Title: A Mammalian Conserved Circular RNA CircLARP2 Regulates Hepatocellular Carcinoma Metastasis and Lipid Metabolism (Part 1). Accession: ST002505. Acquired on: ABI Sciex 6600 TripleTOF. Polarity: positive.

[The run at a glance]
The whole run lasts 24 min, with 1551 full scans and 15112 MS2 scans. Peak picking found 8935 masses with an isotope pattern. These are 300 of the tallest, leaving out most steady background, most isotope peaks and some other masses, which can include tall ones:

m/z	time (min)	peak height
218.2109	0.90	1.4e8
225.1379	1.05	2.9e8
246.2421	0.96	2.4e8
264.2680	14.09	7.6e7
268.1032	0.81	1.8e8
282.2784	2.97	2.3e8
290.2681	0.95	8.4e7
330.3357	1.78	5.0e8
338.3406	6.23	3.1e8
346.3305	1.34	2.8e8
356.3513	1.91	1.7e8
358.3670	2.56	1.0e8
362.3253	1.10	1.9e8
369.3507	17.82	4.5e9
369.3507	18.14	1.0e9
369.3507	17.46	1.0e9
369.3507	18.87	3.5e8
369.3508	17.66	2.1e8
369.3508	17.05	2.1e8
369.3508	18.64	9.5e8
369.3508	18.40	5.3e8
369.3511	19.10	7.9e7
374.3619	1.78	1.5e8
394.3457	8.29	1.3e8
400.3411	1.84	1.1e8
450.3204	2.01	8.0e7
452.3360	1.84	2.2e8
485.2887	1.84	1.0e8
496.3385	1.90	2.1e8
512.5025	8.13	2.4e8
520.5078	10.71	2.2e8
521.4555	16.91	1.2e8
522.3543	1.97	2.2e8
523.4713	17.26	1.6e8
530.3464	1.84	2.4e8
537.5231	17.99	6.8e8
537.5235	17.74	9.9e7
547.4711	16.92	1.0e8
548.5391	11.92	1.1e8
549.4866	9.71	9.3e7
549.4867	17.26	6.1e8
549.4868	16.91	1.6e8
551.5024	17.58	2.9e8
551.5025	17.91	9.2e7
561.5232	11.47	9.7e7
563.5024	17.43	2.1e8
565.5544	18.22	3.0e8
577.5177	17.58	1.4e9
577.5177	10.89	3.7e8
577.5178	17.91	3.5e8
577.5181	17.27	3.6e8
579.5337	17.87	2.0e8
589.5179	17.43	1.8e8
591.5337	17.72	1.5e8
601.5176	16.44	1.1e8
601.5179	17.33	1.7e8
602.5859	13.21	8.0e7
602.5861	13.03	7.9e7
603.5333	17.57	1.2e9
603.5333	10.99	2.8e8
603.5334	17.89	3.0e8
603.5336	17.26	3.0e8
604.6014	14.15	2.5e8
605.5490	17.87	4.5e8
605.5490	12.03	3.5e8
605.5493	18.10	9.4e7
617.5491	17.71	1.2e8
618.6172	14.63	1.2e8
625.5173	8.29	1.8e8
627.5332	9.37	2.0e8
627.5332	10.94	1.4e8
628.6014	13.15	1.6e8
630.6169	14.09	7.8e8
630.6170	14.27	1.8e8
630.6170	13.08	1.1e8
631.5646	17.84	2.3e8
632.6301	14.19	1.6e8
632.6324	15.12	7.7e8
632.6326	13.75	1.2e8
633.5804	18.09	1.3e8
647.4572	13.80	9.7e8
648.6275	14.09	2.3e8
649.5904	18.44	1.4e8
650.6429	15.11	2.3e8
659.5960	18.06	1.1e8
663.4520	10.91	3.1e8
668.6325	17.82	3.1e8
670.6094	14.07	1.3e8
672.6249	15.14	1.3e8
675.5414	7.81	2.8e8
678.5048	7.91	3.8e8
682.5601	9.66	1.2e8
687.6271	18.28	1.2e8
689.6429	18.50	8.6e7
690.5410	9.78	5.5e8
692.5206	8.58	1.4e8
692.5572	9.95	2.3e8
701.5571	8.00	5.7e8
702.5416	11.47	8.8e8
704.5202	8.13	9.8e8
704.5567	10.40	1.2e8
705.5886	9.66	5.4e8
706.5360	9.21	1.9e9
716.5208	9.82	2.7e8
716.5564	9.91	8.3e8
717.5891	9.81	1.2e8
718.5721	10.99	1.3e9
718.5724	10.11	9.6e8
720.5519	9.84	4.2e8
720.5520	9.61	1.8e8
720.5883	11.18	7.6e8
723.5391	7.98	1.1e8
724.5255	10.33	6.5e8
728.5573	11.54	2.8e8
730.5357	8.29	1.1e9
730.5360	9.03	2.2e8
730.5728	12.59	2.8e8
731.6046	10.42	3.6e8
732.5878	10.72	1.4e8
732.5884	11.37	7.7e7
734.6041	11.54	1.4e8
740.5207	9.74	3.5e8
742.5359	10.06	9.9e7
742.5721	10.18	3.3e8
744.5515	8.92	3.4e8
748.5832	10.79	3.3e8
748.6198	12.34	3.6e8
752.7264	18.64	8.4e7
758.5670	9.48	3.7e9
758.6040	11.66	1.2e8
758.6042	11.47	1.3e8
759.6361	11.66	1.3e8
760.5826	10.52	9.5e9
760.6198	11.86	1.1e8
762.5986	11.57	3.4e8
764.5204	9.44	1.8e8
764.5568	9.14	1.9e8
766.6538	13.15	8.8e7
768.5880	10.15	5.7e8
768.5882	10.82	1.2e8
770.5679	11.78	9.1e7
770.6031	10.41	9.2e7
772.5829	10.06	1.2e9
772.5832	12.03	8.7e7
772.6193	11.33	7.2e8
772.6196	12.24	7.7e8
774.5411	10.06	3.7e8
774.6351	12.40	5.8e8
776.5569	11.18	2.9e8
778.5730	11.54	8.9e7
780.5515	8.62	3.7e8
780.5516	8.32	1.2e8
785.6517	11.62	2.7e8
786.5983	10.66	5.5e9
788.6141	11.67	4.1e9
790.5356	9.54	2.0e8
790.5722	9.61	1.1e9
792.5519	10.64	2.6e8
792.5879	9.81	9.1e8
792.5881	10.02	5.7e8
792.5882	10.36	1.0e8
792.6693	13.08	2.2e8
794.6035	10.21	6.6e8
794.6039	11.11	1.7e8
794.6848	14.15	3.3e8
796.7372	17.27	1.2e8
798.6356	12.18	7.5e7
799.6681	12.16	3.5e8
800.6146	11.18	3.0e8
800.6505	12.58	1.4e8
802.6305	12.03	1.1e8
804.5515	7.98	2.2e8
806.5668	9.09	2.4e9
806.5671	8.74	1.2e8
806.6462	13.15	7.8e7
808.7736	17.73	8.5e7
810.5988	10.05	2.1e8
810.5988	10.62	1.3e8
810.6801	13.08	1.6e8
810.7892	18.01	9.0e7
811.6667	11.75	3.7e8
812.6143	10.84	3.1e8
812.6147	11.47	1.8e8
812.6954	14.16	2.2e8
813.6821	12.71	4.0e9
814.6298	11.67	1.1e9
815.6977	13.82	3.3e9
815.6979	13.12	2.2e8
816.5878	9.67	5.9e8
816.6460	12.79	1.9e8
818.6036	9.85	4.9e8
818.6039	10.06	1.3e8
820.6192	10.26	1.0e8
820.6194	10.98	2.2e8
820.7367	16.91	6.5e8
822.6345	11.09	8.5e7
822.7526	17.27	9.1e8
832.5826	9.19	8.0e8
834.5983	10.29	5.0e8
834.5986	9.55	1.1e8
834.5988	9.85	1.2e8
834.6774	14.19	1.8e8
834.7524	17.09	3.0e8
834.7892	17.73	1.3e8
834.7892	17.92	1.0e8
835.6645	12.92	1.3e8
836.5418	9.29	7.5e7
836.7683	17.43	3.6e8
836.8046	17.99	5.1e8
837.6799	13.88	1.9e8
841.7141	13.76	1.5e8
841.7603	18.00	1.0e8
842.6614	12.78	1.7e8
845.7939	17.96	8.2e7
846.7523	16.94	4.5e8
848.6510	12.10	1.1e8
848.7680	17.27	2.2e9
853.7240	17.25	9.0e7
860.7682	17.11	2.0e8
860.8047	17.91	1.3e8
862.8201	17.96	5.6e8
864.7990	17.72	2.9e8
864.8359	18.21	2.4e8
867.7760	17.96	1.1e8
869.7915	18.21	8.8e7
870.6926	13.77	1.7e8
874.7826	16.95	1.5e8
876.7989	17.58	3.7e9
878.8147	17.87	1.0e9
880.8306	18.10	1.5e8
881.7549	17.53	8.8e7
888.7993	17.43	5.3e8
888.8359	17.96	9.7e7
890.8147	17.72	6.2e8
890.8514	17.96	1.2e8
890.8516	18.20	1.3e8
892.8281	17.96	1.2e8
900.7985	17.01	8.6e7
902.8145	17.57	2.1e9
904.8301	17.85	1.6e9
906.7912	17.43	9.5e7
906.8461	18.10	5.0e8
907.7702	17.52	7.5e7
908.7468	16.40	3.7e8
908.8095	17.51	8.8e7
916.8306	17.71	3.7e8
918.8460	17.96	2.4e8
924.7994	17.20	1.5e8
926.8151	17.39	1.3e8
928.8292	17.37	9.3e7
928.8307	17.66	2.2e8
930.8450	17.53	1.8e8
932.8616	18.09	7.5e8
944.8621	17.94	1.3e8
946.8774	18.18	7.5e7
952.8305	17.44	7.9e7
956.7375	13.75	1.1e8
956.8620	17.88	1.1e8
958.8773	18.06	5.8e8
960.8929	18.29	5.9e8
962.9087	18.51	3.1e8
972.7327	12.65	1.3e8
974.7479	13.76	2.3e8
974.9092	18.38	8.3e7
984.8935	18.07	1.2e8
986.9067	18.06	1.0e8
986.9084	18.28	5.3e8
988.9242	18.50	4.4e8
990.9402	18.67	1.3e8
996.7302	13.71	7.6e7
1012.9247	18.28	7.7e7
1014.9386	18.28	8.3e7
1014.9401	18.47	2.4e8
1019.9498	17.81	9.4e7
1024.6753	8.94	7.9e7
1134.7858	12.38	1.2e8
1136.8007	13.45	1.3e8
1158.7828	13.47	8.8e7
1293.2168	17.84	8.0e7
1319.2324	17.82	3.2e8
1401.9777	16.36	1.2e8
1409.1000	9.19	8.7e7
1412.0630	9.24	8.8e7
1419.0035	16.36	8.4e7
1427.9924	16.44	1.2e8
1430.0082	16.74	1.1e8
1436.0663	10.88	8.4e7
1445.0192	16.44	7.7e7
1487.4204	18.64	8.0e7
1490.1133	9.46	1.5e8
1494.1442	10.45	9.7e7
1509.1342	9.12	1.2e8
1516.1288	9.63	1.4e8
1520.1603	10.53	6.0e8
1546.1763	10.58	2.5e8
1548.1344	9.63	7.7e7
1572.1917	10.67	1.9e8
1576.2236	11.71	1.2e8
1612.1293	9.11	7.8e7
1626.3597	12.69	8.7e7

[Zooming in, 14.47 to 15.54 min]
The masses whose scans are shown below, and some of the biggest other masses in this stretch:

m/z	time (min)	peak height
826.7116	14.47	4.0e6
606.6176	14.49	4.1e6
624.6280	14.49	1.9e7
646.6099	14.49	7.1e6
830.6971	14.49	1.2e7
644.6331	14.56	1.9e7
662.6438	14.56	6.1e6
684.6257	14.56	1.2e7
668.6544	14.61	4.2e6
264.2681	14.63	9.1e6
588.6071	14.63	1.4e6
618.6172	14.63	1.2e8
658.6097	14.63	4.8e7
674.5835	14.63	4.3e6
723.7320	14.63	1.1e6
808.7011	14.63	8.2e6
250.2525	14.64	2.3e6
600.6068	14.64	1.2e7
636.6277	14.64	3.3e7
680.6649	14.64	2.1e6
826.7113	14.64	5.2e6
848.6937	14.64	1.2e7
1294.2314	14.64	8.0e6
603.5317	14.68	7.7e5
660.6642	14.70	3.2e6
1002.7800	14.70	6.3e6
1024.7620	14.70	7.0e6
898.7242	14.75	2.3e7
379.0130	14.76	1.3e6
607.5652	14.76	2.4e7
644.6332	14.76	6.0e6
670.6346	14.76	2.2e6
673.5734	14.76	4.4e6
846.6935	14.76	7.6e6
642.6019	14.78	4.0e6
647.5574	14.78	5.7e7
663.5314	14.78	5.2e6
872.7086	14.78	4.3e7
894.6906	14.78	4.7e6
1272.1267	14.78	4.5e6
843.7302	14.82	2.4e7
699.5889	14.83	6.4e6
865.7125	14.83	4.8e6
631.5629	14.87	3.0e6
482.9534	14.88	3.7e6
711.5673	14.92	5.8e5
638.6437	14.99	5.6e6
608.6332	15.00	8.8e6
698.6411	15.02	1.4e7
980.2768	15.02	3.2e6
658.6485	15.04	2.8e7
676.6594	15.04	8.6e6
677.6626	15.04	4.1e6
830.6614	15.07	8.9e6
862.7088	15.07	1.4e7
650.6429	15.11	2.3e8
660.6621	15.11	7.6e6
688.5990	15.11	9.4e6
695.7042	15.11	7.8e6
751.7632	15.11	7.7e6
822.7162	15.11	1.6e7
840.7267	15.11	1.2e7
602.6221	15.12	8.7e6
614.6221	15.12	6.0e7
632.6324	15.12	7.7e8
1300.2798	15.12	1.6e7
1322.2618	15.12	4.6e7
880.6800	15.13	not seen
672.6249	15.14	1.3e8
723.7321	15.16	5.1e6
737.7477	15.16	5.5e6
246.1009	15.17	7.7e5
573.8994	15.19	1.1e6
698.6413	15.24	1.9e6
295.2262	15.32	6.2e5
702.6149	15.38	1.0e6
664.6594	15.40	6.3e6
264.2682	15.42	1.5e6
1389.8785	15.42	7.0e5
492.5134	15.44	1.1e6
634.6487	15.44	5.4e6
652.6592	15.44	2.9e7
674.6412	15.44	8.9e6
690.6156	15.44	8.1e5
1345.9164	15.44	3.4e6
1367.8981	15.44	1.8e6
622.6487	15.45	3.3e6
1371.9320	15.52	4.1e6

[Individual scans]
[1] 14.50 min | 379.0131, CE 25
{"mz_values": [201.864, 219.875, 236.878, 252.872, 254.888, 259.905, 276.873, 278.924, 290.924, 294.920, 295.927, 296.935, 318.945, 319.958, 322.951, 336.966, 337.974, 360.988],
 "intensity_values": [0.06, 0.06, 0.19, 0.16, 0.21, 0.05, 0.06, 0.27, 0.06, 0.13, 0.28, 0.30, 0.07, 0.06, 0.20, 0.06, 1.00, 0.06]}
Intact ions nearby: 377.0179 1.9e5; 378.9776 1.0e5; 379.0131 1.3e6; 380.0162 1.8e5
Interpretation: Likely inorganic or metal-containing ion. Confidence 0.80.

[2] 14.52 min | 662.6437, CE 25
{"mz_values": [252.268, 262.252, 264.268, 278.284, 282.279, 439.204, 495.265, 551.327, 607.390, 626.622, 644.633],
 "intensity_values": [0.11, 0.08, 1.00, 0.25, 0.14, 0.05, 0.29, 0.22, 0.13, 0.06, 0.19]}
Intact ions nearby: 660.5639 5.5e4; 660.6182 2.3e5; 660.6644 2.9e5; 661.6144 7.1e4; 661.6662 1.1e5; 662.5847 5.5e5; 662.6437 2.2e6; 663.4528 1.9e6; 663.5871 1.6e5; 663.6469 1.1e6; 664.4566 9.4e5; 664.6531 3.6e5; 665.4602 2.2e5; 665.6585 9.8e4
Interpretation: The fragments point to ceramide: Cer 18:1;O2/25:1, C43H83NO3, [M+H]+. Double-bond positions are not determined.
Fragment ions: 644.633 C43H82NO2+ | 282.279 C18H36NO+ | 278.284 C19H36N+ | 264.268 C18H34N+ | 262.252 C18H32N+ | 252.268 C17H34N+

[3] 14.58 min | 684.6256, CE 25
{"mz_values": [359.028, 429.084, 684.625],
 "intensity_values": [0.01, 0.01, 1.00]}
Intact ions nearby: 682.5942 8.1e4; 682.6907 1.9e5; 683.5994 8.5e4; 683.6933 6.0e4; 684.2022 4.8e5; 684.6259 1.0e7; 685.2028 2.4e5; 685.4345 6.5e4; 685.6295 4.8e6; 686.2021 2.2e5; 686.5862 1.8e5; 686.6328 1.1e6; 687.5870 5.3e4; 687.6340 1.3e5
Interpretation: Appears at about the same time as scan 2, and together they fit one molecule, C43H83NO3, as [M+H]+ there and [M+Na]+ here. So this ion is probably C43H83NNaO3+.

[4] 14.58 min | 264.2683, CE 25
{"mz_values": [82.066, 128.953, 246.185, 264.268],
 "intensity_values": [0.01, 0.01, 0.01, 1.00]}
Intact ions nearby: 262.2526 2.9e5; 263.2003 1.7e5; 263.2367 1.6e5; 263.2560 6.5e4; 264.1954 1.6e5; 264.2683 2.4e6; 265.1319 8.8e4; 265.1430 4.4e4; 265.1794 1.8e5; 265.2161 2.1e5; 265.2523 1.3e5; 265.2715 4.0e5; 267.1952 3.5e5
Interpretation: Tentative composition C18H34N+. Possibly formed in the source. Confidence 0.77.
Fragment ions: 264.268 C18H34N+ precursor | 82.066 C5H8N+

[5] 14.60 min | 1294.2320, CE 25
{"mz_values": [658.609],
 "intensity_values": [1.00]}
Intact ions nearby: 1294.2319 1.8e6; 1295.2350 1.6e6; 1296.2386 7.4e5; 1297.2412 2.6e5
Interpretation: Ion formula C82H162N2NaO6+; adduct and structure open. Another ion of the same compound would help confirm this. Much of the strong signal is not assigned to this ion.

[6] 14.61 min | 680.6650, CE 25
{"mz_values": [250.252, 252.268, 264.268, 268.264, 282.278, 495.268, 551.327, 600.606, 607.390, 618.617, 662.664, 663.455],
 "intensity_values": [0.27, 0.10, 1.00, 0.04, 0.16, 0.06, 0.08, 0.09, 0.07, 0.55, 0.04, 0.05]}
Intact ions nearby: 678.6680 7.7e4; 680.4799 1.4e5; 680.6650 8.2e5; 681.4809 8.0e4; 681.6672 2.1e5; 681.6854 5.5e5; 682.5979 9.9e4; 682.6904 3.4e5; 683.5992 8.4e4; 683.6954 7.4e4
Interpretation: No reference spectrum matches. Formula candidates: C42H86N3O3+ 0.73. The first would be C42H85N3O3 as [M+H]+. Under C42H86N3O3+: assigned ions: 618.617 C41H80NO2+, 268.264 C17H34NO+, 264.268 C18H34N+, 252.268 C17H34N+, 250.252 C17H32N+.

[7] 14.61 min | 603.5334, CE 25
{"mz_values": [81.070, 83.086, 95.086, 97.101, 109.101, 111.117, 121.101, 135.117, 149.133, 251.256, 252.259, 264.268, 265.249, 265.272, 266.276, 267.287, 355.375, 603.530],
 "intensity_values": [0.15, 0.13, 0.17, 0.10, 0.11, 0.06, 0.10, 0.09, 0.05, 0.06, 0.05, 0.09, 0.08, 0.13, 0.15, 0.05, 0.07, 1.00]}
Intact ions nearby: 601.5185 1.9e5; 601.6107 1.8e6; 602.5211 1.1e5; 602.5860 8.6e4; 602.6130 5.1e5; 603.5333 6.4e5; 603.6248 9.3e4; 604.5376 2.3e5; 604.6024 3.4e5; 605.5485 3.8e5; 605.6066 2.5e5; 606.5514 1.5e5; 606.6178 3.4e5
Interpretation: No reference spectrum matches. Formula: undetermined. Small ions: 149.133 C11H17+, 135.117 C10H15+, 121.101 C9H13+, 111.117 C8H15+, 109.101 C8H13+, 97.101 C7H13+, 95.086 C7H11+, 83.086 C6H11+, 81.070 C6H9+.

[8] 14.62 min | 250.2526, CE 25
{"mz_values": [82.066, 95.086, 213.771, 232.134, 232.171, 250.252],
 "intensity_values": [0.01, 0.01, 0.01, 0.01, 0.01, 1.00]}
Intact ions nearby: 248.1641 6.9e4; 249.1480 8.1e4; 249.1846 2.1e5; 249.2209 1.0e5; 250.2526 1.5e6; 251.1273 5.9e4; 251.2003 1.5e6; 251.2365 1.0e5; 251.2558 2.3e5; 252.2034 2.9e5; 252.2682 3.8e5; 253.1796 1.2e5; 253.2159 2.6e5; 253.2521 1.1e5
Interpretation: Tentative composition C17H32N+. Possibly formed in the source.

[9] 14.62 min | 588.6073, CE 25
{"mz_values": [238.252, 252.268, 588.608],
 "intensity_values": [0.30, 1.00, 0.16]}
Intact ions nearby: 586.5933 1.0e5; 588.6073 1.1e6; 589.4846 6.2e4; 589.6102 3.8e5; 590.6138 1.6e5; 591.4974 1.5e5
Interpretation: Tentative composition C40H78NO+. Another ion of the same compound would help confirm this. Confidence 0.70.
Fragment ions: 588.608 C40H78NO+ precursor | 252.268 C17H34N+ | 238.252 C16H32N+

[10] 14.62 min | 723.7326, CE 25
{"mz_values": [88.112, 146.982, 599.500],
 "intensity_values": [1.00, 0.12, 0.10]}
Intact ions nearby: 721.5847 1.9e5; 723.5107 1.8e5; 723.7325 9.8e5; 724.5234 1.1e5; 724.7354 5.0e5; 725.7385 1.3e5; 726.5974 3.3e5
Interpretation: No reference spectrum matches. Formula candidates: C46H95N2O3+ 0.34. Small ions: 88.112 C5H14N+.

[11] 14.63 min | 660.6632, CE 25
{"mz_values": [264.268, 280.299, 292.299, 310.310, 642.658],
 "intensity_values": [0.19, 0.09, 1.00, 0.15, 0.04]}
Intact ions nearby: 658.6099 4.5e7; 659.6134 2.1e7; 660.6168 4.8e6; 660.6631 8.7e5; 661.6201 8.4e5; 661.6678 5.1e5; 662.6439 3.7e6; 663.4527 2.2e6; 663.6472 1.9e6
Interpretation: Ion formula C44H86NO2+; adduct and structure open. The spectrum may be mixed.

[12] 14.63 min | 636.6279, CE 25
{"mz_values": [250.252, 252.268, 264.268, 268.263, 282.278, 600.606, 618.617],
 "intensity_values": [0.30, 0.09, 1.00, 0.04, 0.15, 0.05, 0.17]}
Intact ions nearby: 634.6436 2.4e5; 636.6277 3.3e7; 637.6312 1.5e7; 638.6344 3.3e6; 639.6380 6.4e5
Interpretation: Fragments are those of a ceramide. Mass fits Cer 18:1;O2/23:0, C41H81NO3, as [M+H]+.
Fragment ions: 618.617 C41H80NO2+ | 282.278 C18H36NO+ | 268.263 C17H34NO+ | 264.268 C18H34N+ | 252.268 C17H34N+ | 250.252 C17H32N+

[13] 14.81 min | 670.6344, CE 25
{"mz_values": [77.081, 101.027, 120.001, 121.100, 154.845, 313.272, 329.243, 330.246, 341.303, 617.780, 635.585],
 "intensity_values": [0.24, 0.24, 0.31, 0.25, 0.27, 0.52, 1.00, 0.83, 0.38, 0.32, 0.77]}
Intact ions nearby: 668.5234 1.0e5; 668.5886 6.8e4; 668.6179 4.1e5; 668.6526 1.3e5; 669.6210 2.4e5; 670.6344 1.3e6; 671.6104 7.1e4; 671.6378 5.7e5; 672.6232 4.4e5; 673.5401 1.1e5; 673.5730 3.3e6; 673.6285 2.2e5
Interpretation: Tentative composition C41H84NO5+.

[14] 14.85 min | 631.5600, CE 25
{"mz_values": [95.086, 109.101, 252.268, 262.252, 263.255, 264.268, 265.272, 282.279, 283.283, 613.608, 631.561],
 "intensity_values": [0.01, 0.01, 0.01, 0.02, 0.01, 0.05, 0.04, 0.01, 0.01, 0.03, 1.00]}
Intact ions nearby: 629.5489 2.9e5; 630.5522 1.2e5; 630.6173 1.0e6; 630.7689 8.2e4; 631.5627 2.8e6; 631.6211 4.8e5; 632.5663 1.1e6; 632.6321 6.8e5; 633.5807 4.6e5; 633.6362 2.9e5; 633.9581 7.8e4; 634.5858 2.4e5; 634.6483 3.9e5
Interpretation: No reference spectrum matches. Formula: undetermined. Small ions: 109.101 C8H13+, 95.086 C7H11+.

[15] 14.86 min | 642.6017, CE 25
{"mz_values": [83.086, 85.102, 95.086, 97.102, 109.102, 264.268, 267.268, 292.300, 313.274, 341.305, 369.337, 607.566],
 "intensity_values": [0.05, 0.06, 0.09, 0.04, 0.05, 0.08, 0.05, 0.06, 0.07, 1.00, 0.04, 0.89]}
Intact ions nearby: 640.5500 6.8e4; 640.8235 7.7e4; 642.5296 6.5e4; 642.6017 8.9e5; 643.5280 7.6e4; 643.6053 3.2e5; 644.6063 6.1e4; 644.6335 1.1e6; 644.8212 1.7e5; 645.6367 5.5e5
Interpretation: [M+NH4]+ of DG 18:0_18:0, C39H76O5 (rule-based lipid annotation).
Fragment ions: 607.566 C39H75O4+ | 369.337 C23H45O3+ | 341.305 C21H41O3+ | 313.274 C19H37O3+ | 292.300 C20H38N+ | 267.268 C18H35O+ | 264.268 C18H34N+ | 109.102 C8H13+ | 97.102 C7H13+ | 95.086 C7H11+ | 85.102 C6H13+ | 83.086 C6H11+

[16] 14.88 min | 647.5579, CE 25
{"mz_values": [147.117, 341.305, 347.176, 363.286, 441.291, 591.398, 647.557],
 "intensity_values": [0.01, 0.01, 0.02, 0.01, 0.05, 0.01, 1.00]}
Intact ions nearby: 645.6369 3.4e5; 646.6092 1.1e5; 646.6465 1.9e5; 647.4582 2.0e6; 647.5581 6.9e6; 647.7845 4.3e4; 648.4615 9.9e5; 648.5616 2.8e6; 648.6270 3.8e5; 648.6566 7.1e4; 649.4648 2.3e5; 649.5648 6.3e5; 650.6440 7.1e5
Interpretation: Comes out with scan 15, and the two masses fit one molecule, C39H76O5, as [M+NH4]+ there and [M+Na]+ here. So this ion is probably C39H76NaO5+.

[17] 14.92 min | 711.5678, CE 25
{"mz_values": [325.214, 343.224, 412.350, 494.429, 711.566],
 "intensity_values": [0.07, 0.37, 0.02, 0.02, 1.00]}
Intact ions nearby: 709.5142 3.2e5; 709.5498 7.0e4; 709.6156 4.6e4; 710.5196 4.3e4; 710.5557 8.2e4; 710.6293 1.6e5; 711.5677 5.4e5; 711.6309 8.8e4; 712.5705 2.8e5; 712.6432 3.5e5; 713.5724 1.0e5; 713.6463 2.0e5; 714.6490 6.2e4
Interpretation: A weak lead: CE 20:4;O, C47H76O3, [M+Na]+. Confidence 0.65.
Fragment ions: 711.566 C47H76NaO3+ precursor | 343.224 C20H32NaO3+ | 325.214 C20H30NaO2+

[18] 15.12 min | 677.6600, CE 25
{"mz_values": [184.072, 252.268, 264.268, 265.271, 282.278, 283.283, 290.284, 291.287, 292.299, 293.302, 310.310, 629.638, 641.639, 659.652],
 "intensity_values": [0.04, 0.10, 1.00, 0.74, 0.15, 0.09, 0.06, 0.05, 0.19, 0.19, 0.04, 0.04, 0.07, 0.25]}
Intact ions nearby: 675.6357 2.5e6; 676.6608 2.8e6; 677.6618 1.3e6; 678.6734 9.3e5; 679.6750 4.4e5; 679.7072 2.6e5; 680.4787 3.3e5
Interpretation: A weak lead: Cer 44:2;O2, C44H85NO3, [M+H]+. What was isolated is the M+1 isotope of that ion. Confidence 0.58.

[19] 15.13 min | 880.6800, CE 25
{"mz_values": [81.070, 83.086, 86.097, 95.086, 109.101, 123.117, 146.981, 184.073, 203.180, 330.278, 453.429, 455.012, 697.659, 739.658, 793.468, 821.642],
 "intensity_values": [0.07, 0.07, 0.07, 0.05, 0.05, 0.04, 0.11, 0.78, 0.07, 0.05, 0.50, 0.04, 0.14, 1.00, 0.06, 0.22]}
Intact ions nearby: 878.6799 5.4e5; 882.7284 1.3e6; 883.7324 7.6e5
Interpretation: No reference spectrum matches. Formula: undetermined. Small ions: 109.101 C8H13+, 95.086 C7H11+, 86.097 C5H12N+, 83.086 C6H11+, 81.070 C6H9+.

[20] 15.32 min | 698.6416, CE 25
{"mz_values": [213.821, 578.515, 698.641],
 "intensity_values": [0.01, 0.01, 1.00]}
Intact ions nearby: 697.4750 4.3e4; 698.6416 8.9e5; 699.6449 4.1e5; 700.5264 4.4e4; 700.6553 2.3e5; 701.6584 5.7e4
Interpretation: Ion formula C44H85NNaO3+; adduct and structure open. Another ion of the same compound would help confirm this.

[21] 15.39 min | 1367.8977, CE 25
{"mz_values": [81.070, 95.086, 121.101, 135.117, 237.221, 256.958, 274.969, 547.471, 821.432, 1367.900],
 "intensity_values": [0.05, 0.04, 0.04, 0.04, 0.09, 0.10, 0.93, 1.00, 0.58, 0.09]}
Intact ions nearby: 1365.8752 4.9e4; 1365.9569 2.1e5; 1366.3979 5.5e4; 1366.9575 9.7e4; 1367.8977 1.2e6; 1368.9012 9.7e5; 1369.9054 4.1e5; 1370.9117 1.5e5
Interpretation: Tentative composition C73H134NaO17P2+. Much of the strong signal is not assigned to this ion.

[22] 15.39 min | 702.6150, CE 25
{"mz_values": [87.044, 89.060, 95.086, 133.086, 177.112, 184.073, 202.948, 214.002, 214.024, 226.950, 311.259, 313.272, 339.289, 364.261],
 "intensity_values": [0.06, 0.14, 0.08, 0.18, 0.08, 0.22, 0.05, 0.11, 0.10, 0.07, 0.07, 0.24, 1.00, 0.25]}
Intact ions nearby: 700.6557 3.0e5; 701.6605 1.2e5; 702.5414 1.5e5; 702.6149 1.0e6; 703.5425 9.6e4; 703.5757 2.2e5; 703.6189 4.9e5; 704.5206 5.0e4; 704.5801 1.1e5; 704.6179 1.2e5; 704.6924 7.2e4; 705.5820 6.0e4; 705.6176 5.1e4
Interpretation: Probably Cer 43:1;O2, C43H85NO3, as [M+K]+. Another ion of the same compound would help confirm this. Confidence 0.79.
Fragment ions: 364.261 C20H39KNO2+ | 339.289 C21H39O3+ | 311.259 C19H35O3+ | 95.086 C7H11+ | 87.044 C4H7O2+

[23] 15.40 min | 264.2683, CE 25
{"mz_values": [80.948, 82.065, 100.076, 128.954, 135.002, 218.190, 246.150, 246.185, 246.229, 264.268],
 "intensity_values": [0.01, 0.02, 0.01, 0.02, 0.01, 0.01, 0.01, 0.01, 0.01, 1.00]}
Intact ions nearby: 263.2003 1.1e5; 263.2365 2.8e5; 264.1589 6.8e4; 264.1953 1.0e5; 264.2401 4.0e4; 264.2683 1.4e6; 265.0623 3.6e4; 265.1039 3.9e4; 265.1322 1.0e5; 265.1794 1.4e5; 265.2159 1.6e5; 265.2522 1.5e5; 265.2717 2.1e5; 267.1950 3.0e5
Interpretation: Tentative composition C18H34N+. Another ion of the same compound would help confirm this.

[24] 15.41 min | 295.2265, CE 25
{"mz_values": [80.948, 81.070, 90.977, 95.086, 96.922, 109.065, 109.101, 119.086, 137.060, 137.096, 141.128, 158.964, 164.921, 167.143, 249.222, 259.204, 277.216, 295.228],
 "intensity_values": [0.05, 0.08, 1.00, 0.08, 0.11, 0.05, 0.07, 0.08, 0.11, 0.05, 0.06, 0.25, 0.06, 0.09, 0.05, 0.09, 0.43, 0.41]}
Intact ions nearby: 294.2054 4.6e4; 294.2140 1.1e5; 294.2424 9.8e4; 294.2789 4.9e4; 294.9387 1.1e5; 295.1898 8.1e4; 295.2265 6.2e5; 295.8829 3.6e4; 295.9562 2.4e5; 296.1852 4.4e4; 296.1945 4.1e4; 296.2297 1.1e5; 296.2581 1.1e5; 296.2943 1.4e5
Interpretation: C18H31O3+; most likely C18H30O3 as [M+H]+. No structure assigned. Much of the strong signal is not assigned to this ion.

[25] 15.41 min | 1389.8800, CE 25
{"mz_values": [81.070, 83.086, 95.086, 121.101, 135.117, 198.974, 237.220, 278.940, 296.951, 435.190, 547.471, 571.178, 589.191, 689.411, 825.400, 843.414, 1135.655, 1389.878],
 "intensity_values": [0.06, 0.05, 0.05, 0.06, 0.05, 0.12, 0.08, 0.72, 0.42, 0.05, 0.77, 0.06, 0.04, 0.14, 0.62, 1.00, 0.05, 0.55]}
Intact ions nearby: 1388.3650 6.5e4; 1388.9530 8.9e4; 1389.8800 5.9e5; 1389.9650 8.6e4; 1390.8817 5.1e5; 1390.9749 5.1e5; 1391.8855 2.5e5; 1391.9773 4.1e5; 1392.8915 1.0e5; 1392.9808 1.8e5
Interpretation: Appears at about the same time as scan 21, and together they fit one molecule, C73H134O17P2, as [M+Na]+ there and [M+2Na-H]+ here. From this scan alone: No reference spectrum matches. Formula: undetermined. Small ions: 121.101 C9H13+, 95.086 C7H11+, 83.086 C6H11+, 81.070 C6H9+.

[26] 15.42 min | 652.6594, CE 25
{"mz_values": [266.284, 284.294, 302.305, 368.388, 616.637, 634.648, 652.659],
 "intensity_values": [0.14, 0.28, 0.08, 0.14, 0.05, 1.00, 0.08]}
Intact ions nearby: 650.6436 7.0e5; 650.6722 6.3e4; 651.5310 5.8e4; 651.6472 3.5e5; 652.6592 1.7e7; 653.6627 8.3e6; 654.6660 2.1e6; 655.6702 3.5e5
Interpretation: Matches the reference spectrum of Cer 42:0;O2: C42H85NO3, ion [M+H]+. Sum composition; the individual chains are not resolved.
Fragment ions: 652.659 C42H86NO3+ precursor | 616.637 C42H82NO+ | 368.388 C24H50NO+ | 302.305 C18H40NO2+ | 284.294 C18H38NO+ | 266.284 C18H36N+

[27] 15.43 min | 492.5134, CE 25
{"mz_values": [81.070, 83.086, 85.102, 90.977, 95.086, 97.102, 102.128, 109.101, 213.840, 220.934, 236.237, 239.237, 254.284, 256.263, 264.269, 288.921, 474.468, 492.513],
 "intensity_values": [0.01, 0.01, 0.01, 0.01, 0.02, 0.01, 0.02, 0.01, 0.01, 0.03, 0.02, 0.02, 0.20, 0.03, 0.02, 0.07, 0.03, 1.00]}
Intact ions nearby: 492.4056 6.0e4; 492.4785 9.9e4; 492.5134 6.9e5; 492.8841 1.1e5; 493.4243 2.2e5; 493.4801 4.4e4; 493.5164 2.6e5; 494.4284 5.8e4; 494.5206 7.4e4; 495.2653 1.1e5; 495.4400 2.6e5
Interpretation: Tentative composition C33H66NO+. Confidence 0.57.
Fragment ions: 492.513 C33H66NO+ precursor | 264.269 C18H34N+ | 256.263 C16H34NO+ | 254.284 C17H36N+ | 239.237 C16H31O+ | 236.237 C16H30N+ | 109.101 C8H13+ | 102.128 C6H16N+ | 97.102 C7H13+ | 95.086 C7H11+ | 85.102 C6H13+ | 83.086 C6H11+ | 81.070 C6H9+
Candidates for C33H65NO [M+H]+, with the chance of each: 16% CCCCCCCCC=CCCCCCCCNC(=O)CCCCCCCCCCCCCCC (in silico) | 84% other

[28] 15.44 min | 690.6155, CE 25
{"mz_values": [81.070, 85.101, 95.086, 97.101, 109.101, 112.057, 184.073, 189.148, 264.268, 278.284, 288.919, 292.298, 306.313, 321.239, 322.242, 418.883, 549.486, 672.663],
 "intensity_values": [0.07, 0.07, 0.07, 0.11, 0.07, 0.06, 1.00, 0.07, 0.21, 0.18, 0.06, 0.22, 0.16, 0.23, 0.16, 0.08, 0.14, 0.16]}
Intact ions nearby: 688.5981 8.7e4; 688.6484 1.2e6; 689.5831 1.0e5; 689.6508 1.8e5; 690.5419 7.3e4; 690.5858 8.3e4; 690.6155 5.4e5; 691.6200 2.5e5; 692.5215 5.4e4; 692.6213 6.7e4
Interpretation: Comes out with scan 26, and the two masses fit one molecule, C42H85NO3, as [M+H]+ there and [M+K]+ here. Going by this scan only: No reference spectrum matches. Formula candidates: C40H85NO5P+ 0.19. Small ions: 97.101 C7H13+, 95.086 C7H11+, 85.101 C6H13+, 81.070 C6H9+.

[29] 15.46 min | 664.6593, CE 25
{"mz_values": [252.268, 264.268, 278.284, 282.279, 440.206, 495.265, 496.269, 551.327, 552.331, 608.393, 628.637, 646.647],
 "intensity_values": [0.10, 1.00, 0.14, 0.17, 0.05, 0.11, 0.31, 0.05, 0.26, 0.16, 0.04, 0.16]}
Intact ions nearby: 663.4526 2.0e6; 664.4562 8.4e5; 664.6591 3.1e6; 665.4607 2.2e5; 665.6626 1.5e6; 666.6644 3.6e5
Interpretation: Elutes with scan 22, and the two masses fit one molecule, C43H85NO3, as [M+K]+ there and [M+H]+ here. [M+H]+ of Cer 18:1;O2/25:0, C43H85NO3 (rule-based lipid annotation). Double-bond positions are not determined.
Fragment ions: 282.279 C18H36NO+ | 278.284 C19H36N+ | 264.268 C18H34N+ | 252.268 C17H34N+

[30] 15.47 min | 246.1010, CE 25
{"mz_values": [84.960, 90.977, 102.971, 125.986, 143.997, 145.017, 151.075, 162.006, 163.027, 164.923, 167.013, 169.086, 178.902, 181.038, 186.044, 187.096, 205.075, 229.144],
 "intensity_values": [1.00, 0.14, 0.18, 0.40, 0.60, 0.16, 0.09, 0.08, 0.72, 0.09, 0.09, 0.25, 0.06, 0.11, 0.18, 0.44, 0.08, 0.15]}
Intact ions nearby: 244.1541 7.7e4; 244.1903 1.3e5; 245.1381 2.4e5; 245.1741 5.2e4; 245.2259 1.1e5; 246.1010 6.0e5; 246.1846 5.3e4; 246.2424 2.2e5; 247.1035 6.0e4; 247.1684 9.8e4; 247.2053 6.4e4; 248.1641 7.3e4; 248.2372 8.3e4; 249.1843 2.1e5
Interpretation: Likely calcium adduct ion: CaC9H20NO4+. A better scan would help confirm this. Confidence 0.84.

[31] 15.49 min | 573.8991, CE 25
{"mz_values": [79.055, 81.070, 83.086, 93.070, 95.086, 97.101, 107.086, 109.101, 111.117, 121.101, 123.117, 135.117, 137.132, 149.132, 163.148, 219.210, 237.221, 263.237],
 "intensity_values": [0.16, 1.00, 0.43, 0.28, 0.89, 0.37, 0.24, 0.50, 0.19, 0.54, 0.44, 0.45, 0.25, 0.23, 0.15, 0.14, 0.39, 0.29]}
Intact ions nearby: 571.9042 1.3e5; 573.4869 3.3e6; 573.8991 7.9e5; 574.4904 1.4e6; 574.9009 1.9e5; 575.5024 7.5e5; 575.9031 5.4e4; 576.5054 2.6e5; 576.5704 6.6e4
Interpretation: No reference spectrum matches. Formula: undetermined. Small ions: 163.148 C12H19+, 149.132 C11H17+, 137.132 C10H17+, 135.117 C10H15+, 123.117 C9H15+, 121.101 C9H13+, 111.117 C8H15+, 109.101 C8H13+, 107.086 C8H11+, 97.101 C7H13+, 95.086 C7H11+, 93.070 C7H9+, 83.086 C6H11+, 81.070 C6H9+, 79.055 C6H7+. The spectrum may be mixed.

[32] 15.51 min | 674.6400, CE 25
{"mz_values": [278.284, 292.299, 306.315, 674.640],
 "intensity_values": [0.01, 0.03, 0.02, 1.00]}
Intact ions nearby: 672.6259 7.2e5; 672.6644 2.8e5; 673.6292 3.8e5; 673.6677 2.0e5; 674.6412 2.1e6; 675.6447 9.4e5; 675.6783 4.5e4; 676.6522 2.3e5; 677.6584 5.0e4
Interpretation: Elutes with scan 26, and the two masses fit one molecule, C42H85NO3, as [M+H]+ there and [M+Na]+ here. That would make the ion C42H85NNaO3+.
Fragment ions: 674.640 C42H85NNaO3+ precursor | 306.315 C21H40N+ | 278.284 C19H36N+

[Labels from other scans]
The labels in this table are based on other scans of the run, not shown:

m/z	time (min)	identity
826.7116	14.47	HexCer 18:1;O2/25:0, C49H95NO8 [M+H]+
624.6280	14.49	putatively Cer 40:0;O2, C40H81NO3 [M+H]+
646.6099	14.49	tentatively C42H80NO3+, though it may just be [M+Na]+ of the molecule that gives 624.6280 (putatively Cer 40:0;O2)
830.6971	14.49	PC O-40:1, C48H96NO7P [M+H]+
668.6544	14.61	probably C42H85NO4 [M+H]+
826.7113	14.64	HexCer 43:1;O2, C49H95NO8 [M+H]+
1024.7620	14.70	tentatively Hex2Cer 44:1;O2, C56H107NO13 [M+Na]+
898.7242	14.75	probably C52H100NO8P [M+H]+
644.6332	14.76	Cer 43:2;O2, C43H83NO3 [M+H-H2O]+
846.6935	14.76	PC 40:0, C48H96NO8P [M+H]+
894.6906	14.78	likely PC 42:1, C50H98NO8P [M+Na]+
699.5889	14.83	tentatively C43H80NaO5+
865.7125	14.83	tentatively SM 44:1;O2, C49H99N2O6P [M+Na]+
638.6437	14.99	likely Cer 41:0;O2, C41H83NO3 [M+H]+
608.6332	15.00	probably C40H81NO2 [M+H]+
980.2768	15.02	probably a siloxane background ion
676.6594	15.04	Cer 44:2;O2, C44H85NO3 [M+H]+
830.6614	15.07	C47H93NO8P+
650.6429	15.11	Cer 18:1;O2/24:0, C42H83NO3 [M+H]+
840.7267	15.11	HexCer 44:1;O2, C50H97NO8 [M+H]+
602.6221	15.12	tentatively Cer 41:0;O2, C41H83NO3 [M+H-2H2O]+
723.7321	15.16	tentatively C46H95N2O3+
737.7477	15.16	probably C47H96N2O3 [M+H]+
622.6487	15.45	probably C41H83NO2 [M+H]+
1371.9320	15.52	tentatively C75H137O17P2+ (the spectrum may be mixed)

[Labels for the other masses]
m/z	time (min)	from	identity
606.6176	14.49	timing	probably [M+H-H2O]+ of the molecule that gives 624.6280 (putatively Cer 40:0;O2)
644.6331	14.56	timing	probably [M+H-H2O]+ of the molecule that gives 662.6438 (Cer 18:1;O2/25:1)
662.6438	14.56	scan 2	Cer 18:1;O2/25:1, C43H83NO3 [M+H]+
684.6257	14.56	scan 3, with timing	probably [M+Na]+ of the molecule that gives 662.6438 (Cer 18:1;O2/25:1)
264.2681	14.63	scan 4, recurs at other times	tentatively C18H34N+ (perhaps background, or a peak's tail)
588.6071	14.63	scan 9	tentatively C40H78NO+
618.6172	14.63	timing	probably [M+H-H2O]+ of the molecule that gives 636.6277 (Cer 18:1;O2/23:0)
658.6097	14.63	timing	probably [M+Na]+ of the molecule that gives 636.6277 (Cer 18:1;O2/23:0)
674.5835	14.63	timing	probably [M+K]+ of the molecule that gives 636.6277 (Cer 18:1;O2/23:0)
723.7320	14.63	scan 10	unlabelled
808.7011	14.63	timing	probably [M+H-H2O]+ of the molecule that gives 826.7113 (HexCer 43:1;O2)
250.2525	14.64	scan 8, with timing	C17H32N+, probably an in-source fragment of the molecule that gives 636.6277 (Cer 18:1;O2/23:0)
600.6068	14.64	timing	probably [M+H-2H2O]+ of the molecule that gives 636.6277 (Cer 18:1;O2/23:0)
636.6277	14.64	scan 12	Cer 18:1;O2/23:0, C41H81NO3 [M+H]+
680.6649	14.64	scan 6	unlabelled
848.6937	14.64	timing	probably [M+Na]+ of the molecule that gives 826.7113 (HexCer 43:1;O2)
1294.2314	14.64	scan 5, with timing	probably [2M+Na]+ of the molecule that gives 636.6277 (Cer 18:1;O2/23:0)
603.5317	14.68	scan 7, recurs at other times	unlabelled (perhaps background, or a peak's tail)
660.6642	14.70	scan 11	probably C44H86NO2+ (the spectrum may be mixed)
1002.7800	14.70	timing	probably [M+H]+ of the molecule that gives 1024.7620 (tentatively Hex2Cer 44:1;O2)
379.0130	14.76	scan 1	probably an inorganic or metal-containing ion
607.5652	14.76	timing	probably [M+H-H2O]+ of the molecule that gives 642.6019 (DG 18:0_18:0)
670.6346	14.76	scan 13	tentatively C41H84NO5+
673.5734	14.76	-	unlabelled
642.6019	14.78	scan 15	DG 18:0_18:0, C39H76O5 [M+NH4]+
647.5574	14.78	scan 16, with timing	probably [M+Na]+ of the molecule that gives 642.6019 (DG 18:0_18:0)
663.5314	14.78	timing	probably [M+K]+ of the molecule that gives 642.6019 (DG 18:0_18:0)
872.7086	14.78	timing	probably [M+H]+ of the molecule that gives 894.6906 (likely PC 42:1)
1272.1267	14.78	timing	probably [2M+Na]+ of the molecule that gives 642.6019 (DG 18:0_18:0)
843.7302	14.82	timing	probably [M+H]+ of the molecule that gives 865.7125 (tentatively SM 44:1;O2)
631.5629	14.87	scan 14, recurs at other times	unlabelled (perhaps background, or a peak's tail)
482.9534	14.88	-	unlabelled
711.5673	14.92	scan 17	tentatively CE 20:4;O, C47H76O3 [M+Na]+
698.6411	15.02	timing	probably [M+Na]+ of the molecule that gives 676.6594 (Cer 44:2;O2)
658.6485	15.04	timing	probably [M+H-H2O]+ of the molecule that gives 676.6594 (Cer 44:2;O2)
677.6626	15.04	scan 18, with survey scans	probably an isotope peak of 676.6594
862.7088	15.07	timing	probably [M+Na]+ of the molecule that gives 840.7267 (HexCer 44:1;O2)
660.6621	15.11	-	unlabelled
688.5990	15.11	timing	probably [M+K]+ of the molecule that gives 650.6429 (Cer 18:1;O2/24:0)
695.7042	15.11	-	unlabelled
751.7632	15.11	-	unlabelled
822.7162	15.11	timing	probably [M+H-H2O]+ of the molecule that gives 840.7267 (HexCer 44:1;O2)
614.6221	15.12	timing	probably [M+H-2H2O]+ of the molecule that gives 650.6429 (Cer 18:1;O2/24:0)
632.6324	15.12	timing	probably [M+H-H2O]+ of the molecule that gives 650.6429 (Cer 18:1;O2/24:0)
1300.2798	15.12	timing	probably [2M+H]+ of the molecule that gives 650.6429 (Cer 18:1;O2/24:0)
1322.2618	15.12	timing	probably [2M+Na]+ of the molecule that gives 650.6429 (Cer 18:1;O2/24:0)
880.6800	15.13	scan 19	unlabelled
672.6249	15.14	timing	probably [M+Na]+ of the molecule that gives 650.6429 (Cer 18:1;O2/24:0)
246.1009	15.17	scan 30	probably a calcium adduct ion
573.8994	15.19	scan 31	unlabelled
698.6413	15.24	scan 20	probably C44H85NNaO3+
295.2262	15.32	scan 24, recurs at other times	probably C18H30O3 [M+H]+ (the spectrum may be mixed) (perhaps background, or a peak's tail)
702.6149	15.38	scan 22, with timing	probably [M+K]+ of the molecule that gives 664.6594 (Cer 18:1;O2/25:0)
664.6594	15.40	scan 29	Cer 18:1;O2/25:0, C43H85NO3 [M+H]+
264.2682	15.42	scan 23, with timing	C18H34N+, probably an in-source fragment of the molecule that gives 664.6594 (Cer 18:1;O2/25:0)
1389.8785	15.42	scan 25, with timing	probably [M+2Na-H]+ of the molecule that gives 1367.8981 (tentatively C73H134O17P2)
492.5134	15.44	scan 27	tentatively C33H66NO+
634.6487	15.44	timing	probably [M+H-H2O]+ of the molecule that gives 652.6592 (putatively Cer 42:0;O2)
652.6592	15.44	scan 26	putatively Cer 42:0;O2, C42H85NO3 [M+H]+
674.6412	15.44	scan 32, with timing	probably [M+Na]+ of the molecule that gives 652.6592 (putatively Cer 42:0;O2)
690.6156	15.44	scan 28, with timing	probably [M+K]+ of the molecule that gives 652.6592 (putatively Cer 42:0;O2)
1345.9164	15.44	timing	probably [M+H]+ of the molecule that gives 1367.8981 (tentatively C73H134O17P2)
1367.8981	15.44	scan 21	tentatively C73H134NaO17P2+ (the spectrum may be mixed), which with 1345.9164 and 1389.8785 fits [M+Na]+ of C73H134O17P2

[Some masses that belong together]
- At 14.49 min, 2 masses probably come from one molecule, putatively Cer 40:0;O2 (C40H81NO3): 624.6280 [M+H]+ and 606.6176 [M+H-H2O]+.
- At 14.56 min, 3 masses probably come from one molecule, Cer 18:1;O2/25:1 (C43H83NO3): 662.6438 [M+H]+, 684.6257 [M+Na]+ and 644.6331 [M+H-H2O]+.
- At 14.64 min, 7 masses probably come from one molecule, Cer 18:1;O2/23:0 (C41H81NO3): 636.6277 [M+H]+, 658.6097 [M+Na]+, 674.5835 [M+K]+, 618.6172 [M+H-H2O]+, 600.6068 [M+H-2H2O]+, 1294.2314 [2M+Na]+ and 250.2525 fragment.
- At 14.64 min, 3 masses probably come from one molecule, HexCer 43:1;O2 (C49H95NO8): 826.7113 [M+H]+, 848.6937 [M+Na]+ and 808.7011 [M+H-H2O]+.
- At 14.70 min, 2 masses probably come from one molecule, tentatively Hex2Cer 44:1;O2 (C56H107NO13): 1024.7620 [M+Na]+ and 1002.7800 [M+H]+.
- At 14.78 min, 5 masses probably come from one molecule, DG 18:0_18:0 (C39H76O5): 642.6019 [M+NH4]+, 647.5574 [M+Na]+, 663.5314 [M+K]+, 607.5652 [M+H-H2O]+ and 1272.1267 [2M+Na]+.
- At 14.78 min, 2 masses probably come from one molecule, likely PC 42:1 (C50H98NO8P): 894.6906 [M+Na]+ and 872.7086 [M+H]+.
- At 14.83 min, 2 masses probably come from one molecule, tentatively SM 44:1;O2 (C49H99N2O6P): 865.7125 [M+Na]+ and 843.7302 [M+H]+.
- At 15.04 min, 3 masses probably come from one molecule, Cer 44:2;O2 (C44H85NO3): 676.6594 [M+H]+, 698.6411 [M+Na]+ and 658.6485 [M+H-H2O]+.
- At 15.11 min, 7 masses probably come from one molecule, Cer 18:1;O2/24:0 (C42H83NO3): 650.6429 [M+H]+, 672.6249 [M+Na]+, 688.5990 [M+K]+, 632.6324 [M+H-H2O]+, 614.6221 [M+H-2H2O]+, 1300.2798 [2M+H]+ and 1322.2618 [2M+Na]+.
- At 15.11 min, 3 masses probably come from one molecule, HexCer 44:1;O2 (C50H97NO8): 840.7267 [M+H]+, 862.7088 [M+Na]+ and 822.7162 [M+H-H2O]+.
- At 15.40 min, 3 masses probably come from one molecule, Cer 18:1;O2/25:0 (C43H85NO3): 664.6594 [M+H]+, 702.6149 [M+K]+ and 264.2682 fragment.
- At 15.44 min, 4 masses probably come from one molecule, putatively Cer 42:0;O2 (C42H85NO3): 652.6592 [M+H]+, 674.6412 [M+Na]+, 690.6156 [M+K]+ and 634.6487 [M+H-H2O]+.
- At 15.44 min, 3 masses probably come from one molecule, C73H134O17P2: 1367.8981 [M+Na]+, 1345.9164 [M+H]+ and 1389.8785 [M+2Na-H]+.